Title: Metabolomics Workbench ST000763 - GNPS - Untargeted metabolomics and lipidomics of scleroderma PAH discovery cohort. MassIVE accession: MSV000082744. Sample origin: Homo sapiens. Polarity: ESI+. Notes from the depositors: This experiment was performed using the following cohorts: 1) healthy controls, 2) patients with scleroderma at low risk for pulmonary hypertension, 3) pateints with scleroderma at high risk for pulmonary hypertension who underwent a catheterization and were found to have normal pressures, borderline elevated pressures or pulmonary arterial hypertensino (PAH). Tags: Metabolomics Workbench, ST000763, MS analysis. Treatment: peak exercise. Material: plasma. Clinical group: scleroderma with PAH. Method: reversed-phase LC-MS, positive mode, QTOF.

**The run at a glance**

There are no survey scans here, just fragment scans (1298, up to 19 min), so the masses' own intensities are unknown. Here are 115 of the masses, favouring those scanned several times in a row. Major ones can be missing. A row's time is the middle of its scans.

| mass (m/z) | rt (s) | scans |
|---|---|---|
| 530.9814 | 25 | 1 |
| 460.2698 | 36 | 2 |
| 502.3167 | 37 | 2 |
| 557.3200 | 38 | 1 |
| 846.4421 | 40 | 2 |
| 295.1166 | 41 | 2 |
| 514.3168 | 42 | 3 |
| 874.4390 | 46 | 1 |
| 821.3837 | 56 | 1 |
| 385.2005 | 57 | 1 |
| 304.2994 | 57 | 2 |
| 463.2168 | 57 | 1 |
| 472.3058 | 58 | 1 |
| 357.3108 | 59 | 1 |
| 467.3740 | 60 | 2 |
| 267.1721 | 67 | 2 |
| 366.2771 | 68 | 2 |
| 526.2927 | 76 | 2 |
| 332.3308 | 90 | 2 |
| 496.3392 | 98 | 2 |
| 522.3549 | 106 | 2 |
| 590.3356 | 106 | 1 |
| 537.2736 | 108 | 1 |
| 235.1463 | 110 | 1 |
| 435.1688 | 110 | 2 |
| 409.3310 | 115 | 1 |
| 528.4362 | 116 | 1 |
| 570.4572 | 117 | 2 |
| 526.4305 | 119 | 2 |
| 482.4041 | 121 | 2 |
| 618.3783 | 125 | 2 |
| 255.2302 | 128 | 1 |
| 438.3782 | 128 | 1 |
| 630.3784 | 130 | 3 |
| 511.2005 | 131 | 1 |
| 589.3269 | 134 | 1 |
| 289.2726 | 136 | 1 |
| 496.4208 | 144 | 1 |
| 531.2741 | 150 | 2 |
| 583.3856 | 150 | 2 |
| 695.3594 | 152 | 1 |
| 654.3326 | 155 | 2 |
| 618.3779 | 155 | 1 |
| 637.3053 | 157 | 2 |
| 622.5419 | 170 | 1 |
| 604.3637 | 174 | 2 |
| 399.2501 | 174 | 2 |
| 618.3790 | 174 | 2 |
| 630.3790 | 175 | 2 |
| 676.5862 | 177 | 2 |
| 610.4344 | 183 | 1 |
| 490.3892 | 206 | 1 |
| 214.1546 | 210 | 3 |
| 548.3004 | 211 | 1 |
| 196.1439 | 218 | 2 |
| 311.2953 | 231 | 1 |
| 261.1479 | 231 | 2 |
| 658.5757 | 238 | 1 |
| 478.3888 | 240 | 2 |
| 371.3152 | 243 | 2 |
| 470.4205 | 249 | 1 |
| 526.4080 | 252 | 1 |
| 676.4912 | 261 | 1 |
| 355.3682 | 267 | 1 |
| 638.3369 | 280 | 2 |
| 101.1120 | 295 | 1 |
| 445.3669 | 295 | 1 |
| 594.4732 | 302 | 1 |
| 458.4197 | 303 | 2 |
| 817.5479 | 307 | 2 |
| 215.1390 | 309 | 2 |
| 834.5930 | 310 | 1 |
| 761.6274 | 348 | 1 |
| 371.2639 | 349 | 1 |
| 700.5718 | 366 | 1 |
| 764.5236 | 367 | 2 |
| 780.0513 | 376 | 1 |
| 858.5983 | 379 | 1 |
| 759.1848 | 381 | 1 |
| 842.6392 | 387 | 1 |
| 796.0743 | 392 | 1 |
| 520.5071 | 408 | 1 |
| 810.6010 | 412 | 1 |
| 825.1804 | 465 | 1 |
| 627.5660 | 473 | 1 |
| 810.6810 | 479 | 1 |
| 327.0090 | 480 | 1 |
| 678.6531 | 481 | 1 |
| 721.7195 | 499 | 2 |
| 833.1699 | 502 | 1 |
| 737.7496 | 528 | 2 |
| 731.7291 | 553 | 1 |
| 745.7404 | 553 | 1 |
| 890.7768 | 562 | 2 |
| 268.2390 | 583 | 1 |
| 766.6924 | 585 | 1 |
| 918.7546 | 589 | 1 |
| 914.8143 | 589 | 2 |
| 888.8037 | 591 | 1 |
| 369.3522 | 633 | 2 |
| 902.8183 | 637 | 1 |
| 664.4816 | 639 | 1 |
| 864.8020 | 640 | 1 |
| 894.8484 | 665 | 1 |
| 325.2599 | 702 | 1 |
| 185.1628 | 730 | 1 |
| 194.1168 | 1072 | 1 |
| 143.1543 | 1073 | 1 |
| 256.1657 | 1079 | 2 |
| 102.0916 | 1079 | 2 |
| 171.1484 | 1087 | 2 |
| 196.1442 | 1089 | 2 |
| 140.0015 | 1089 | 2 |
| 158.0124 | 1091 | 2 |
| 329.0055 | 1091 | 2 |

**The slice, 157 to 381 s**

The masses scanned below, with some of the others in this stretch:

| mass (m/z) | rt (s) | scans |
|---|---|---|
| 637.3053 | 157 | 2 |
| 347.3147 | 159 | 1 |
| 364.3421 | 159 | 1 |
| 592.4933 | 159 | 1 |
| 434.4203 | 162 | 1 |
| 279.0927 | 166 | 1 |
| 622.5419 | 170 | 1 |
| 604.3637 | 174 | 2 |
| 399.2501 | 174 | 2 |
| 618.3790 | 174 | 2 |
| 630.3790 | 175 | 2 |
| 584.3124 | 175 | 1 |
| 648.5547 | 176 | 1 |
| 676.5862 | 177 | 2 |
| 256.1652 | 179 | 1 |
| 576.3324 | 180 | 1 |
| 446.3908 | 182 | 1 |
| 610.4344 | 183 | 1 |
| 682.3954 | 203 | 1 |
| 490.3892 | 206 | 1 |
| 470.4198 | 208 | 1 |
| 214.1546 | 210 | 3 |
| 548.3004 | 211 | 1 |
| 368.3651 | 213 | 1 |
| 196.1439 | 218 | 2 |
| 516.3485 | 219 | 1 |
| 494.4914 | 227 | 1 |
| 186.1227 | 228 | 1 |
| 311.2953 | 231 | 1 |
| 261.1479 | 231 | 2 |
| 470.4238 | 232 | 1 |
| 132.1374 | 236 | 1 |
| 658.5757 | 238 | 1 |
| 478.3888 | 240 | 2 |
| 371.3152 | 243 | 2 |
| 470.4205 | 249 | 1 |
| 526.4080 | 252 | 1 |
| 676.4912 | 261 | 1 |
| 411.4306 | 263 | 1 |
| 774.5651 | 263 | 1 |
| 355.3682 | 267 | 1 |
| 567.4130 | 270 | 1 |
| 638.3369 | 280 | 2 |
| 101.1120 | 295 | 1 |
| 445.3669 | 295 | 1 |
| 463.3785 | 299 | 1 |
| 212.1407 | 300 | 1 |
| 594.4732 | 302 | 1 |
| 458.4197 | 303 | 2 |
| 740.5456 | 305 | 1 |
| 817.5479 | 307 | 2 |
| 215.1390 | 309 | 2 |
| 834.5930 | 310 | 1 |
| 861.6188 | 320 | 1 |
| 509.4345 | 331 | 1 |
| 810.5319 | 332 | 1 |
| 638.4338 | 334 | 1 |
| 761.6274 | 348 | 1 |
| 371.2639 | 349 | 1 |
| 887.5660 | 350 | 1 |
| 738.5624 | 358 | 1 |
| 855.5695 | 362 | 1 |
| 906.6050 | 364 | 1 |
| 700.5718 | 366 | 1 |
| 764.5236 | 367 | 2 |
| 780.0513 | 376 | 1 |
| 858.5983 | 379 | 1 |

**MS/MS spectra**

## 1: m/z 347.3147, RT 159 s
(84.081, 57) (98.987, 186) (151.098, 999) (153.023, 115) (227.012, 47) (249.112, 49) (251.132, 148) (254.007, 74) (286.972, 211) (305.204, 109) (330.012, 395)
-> Composition C20H43O4+; not identified further. This scan alone may not settle the call.

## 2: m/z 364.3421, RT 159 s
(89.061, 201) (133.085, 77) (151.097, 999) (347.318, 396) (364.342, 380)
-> Likely 2-[2-(2-tetradecoxyethoxy)ethoxy]ethanol, CCCCCCCCCCCCCCOCCOCCOCCO or a close isomer (C20H42O4, [M+NH4]+). Confidence 0.72.
Peak assignments: 151.097 C6H15O4+; 347.318 C20H43O4+ (loss of NH3); 364.342 C20H46NO4+ (precursor)

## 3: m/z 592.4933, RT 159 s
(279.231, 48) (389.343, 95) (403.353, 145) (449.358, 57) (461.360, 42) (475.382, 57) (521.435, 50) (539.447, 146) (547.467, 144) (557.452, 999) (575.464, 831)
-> C36H66NO5+; most likely C36H62O5 as [M+NH4]+. No structure assigned.

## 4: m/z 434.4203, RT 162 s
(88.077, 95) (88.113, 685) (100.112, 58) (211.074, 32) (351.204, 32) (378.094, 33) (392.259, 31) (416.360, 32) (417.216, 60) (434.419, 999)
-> Low-mass fragments fit 100.112 C6H14N+, 88.113 C5H14N+.

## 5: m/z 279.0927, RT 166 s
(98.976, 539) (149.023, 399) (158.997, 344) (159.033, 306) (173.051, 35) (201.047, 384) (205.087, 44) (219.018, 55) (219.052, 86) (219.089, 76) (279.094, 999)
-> Reads as metal adduct ion. Confidence 0.56.

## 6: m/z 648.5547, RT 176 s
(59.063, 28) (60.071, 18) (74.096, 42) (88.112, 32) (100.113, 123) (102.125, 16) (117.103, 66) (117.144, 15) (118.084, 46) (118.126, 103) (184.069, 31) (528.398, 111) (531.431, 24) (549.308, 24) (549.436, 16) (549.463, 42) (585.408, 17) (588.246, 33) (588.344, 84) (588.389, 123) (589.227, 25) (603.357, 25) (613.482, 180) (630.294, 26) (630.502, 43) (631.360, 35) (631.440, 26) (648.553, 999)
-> Low-mass fragments fit 117.103 C5H13N2O+, 100.113 C6H14N+, 88.112 C5H14N+, 74.096 C4H12N+.

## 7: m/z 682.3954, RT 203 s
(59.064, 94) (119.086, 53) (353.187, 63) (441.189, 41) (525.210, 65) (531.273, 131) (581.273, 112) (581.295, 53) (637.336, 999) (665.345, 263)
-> Precursor loses C2H7N to 637.336. Low-mass fragments fit 119.086 C9H11+.

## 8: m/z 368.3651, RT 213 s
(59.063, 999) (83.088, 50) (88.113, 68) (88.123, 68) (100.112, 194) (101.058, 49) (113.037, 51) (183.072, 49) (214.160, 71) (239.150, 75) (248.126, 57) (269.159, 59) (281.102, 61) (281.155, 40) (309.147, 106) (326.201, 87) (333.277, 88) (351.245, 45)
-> Low-mass fragments fit 100.112 C6H14N+, 88.113 C5H14N+.

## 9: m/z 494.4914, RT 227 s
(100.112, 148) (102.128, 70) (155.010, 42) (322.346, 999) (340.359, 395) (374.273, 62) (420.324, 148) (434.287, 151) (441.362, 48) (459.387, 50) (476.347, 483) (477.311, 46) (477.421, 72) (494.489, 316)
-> Ion formula probably C32H64NO2+. Confidence 0.77.
Peak assignments: 100.112 C6H14N+; 102.128 C6H16N+; 322.346 C22H44N+; 340.359 C22H46NO+; 494.489 C32H64NO2+ (precursor)

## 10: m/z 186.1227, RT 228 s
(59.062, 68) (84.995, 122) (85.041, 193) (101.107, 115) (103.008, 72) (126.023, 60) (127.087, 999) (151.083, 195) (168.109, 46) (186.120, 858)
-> Low-mass fragments fit 127.087 C6H11N2O+, 101.107 C5H13N2+. Formula candidates: C8H16N3O2+, score 0.34.

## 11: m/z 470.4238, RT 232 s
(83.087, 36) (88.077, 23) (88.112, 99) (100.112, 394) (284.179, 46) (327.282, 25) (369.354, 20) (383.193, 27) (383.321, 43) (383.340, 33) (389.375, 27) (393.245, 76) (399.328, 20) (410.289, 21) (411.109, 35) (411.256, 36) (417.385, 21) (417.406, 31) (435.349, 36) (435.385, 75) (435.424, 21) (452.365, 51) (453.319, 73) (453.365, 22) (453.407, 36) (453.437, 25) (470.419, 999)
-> Ion formula probably C28H56NO4+. This scan alone may not settle the call. Confidence 0.82.
Possible structures for C28H55NO4 [M+H]+ (probability): CCCCCCCCCCCCCCCCCOC(=O)C(CC(C)C)N(C)C(=O)OCCC 0.04; CCCCCCCCCCCCCCCCCCOC(=O)C(CC(C)C)N(C)C(=O)OCC 0.03; CCCCCCCCCCCCCCCCOC(=O)C(CC(C)C)N(C)C(=O)OCC(C)C 0.03; something else 0.90
Peak assignments: 88.077 C4H10NO+; 88.112 C5H14N+; 100.112 C6H14N+; 369.354 C27H45+; 435.385 C28H51O3+ (loss of H2O + NH3); 470.419 C28H56NO4+ (precursor)

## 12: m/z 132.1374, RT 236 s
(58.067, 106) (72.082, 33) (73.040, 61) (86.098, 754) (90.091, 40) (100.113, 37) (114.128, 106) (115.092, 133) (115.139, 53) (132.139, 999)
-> C7H18NO+; most likely C7H17NO as [M+H]+. No structure assigned. Confidence 0.90.
Peak assignments: 86.098 C5H12N+ (loss of C2H6O); 90.091 C4H12NO+ (loss of C3H6); 100.113 C6H14N+ (loss of CH4O); 114.128 C7H16N+ (loss of H2O); 132.139 C7H18NO+ (precursor)

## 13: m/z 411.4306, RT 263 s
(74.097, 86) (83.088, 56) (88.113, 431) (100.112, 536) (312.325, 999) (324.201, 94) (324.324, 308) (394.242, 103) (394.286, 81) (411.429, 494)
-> Composition C26H55N2O+; not identified further. Confidence 0.94.
Peak assignments: 74.097 C4H12N+; 88.113 C5H14N+; 100.112 C6H14N+; 312.325 C20H42NO+ (loss of C6H13N); 324.324 C21H42NO+ (loss of C5H13N); 411.429 C26H55N2O+ (precursor)

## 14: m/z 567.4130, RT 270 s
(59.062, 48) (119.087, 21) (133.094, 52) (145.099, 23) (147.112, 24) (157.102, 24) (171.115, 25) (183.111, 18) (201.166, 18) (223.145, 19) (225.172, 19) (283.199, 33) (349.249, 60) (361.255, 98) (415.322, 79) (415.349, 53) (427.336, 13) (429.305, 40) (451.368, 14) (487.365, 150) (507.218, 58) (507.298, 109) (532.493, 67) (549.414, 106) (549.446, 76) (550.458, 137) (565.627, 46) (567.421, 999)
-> Low-mass fragments fit 157.102 C12H13+, 119.087 C9H11+.

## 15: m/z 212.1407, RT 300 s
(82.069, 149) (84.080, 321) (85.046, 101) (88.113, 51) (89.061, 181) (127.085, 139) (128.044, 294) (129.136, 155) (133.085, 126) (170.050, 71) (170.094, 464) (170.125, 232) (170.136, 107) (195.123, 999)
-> Precursor loses C3H6 to 170.094. Low-mass fragments fit 88.113 C5H14N+, 84.080 C5H10N+.

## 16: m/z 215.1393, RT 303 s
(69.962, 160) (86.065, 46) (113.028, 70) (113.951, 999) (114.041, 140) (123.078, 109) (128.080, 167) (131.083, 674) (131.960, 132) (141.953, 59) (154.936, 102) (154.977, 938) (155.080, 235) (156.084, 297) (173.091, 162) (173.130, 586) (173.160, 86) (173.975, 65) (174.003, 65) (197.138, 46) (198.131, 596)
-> Precursor loses C2H2O to 173.130, C3H6 to 173.091.

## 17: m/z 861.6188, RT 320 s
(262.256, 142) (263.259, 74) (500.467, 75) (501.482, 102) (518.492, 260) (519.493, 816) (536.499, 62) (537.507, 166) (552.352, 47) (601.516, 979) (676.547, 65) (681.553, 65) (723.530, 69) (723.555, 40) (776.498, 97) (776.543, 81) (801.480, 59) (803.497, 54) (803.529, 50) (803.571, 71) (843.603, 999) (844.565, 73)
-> A weak lead: Hex2Cer 34:2;O2, C46H85NO13, [M+H]+. What was isolated is the M+1 isotope of that ion. Confidence 0.56.

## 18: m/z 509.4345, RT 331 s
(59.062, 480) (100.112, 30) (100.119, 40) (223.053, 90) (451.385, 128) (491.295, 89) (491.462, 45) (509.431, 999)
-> Low-mass fragments fit 100.112 C6H14N+, 59.062 C2H7N2+.

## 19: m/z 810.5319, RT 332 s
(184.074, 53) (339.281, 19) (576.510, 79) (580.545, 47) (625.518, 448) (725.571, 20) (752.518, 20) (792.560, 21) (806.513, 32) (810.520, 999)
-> phosphatidylserine; PS 38:5; C44H76NO10P; [M+H]+.
Peak assignments: 580.545 C40H70NO+; 752.518 C42H75NO8P+ (loss of C2H2O2); 810.520 C44H77NO10P+ (precursor)

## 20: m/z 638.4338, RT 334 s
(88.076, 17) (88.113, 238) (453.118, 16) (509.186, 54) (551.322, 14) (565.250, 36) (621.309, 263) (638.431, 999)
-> Low-mass fragments fit 88.113 C5H14N+, 88.076 C4H10NO+.

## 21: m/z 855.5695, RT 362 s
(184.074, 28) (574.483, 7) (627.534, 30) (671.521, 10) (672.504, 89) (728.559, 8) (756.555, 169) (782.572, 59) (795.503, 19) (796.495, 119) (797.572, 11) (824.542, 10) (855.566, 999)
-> A weak lead: PC 40:7, C48H82NO8P, [M+Na]+. What was isolated is the M+1 isotope of that ion. Confidence 0.51.

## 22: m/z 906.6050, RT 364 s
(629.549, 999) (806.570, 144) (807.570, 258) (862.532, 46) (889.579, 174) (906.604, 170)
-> Composition C47H89NO13P+; not identified further. Confidence 1.00.
Peak assignments: 629.549 C41H73O4+; 889.579 C47H86O13P+ (loss of NH3); 906.604 C47H89NO13P+ (precursor)

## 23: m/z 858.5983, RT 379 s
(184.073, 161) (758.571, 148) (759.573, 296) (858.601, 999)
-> C50H85NO8P+; most likely C50H84NO8P as [M+H]+. No structure assigned. Confidence 0.90.
Peak assignments: 184.073 C5H15NO4P+; 858.601 C50H85NO8P+ (precursor)

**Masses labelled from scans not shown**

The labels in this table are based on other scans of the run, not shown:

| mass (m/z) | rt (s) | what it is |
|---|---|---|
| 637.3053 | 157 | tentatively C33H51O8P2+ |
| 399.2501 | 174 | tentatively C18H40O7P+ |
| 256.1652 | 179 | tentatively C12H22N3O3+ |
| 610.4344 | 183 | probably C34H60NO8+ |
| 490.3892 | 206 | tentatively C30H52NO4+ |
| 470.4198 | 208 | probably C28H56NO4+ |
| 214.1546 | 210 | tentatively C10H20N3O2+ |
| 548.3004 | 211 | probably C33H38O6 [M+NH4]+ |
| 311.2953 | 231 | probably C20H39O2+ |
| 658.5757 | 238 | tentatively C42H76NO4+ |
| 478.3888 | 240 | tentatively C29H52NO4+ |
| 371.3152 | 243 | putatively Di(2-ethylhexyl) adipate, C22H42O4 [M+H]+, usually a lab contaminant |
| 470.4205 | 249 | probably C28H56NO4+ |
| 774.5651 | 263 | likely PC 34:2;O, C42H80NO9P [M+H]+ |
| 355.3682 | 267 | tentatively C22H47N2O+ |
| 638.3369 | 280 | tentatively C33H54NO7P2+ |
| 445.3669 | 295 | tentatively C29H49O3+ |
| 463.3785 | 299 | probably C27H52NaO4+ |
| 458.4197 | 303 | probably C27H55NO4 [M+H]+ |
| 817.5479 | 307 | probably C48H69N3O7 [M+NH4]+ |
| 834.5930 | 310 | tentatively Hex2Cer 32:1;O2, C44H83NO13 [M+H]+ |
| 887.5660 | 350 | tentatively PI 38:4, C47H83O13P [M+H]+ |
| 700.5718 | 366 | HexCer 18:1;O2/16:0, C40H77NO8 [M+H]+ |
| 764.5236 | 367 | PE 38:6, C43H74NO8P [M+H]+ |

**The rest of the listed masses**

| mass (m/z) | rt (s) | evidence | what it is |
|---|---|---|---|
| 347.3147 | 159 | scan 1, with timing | probably [M+H]+ of the molecule that gives 364.3421 (likely 2-[2-(2-tetradecoxyethoxy)ethoxy]ethanol or an isomer), usually a lab contaminant |
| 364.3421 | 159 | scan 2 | likely 2-[2-(2-tetradecoxyethoxy)ethoxy]ethanol or an isomer, C20H42O4 [M+NH4]+, usually a lab contaminant |
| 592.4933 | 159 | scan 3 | probably C36H62O5 [M+NH4]+ |
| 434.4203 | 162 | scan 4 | unknown |
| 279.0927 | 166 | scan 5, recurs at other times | probably a metal adduct ion (perhaps background, or a peak's tail) |
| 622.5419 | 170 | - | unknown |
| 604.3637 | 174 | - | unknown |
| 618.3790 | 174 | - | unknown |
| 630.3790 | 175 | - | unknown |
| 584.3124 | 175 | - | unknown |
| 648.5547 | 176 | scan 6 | unknown |
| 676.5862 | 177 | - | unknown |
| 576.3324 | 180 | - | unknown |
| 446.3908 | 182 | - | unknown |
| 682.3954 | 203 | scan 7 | unknown |
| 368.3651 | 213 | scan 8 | unknown |
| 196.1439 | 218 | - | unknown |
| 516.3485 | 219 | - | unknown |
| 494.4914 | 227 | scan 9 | tentatively C32H64NO2+ |
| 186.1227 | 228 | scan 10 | unknown |
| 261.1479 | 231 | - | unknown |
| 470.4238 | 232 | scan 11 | tentatively C28H56NO4+ |
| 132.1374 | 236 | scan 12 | probably C7H17NO [M+H]+ |
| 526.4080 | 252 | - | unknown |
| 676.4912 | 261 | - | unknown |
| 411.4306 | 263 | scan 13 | C26H55N2O+ |
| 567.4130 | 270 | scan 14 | unknown |
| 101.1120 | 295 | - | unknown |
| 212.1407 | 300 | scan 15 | unknown |
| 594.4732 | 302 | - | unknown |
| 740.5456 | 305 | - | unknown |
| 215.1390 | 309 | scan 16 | unknown |
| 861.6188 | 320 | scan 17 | perhaps an isotope peak of C46H86NO13+ |
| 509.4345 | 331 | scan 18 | unknown |
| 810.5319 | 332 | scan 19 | PS 38:5, C44H76NO10P [M+H]+ |
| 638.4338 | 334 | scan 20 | unknown |
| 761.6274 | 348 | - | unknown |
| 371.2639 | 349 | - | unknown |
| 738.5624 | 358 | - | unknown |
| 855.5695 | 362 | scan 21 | perhaps an isotope peak of C48H82NNaO8P+ |
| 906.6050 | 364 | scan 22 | C47H89NO13P+ |
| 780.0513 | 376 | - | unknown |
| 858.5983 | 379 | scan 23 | probably C50H84NO8P [M+H]+ |

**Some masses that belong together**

- At 159 s, 2 masses probably come from one molecule, likely 2-[2-(2-tetradecoxyethoxy)ethoxy]ethanol or an isomer (C20H42O4), usually a lab contaminant: 364.3421 [M+NH4]+ and 347.3147 [M+H]+.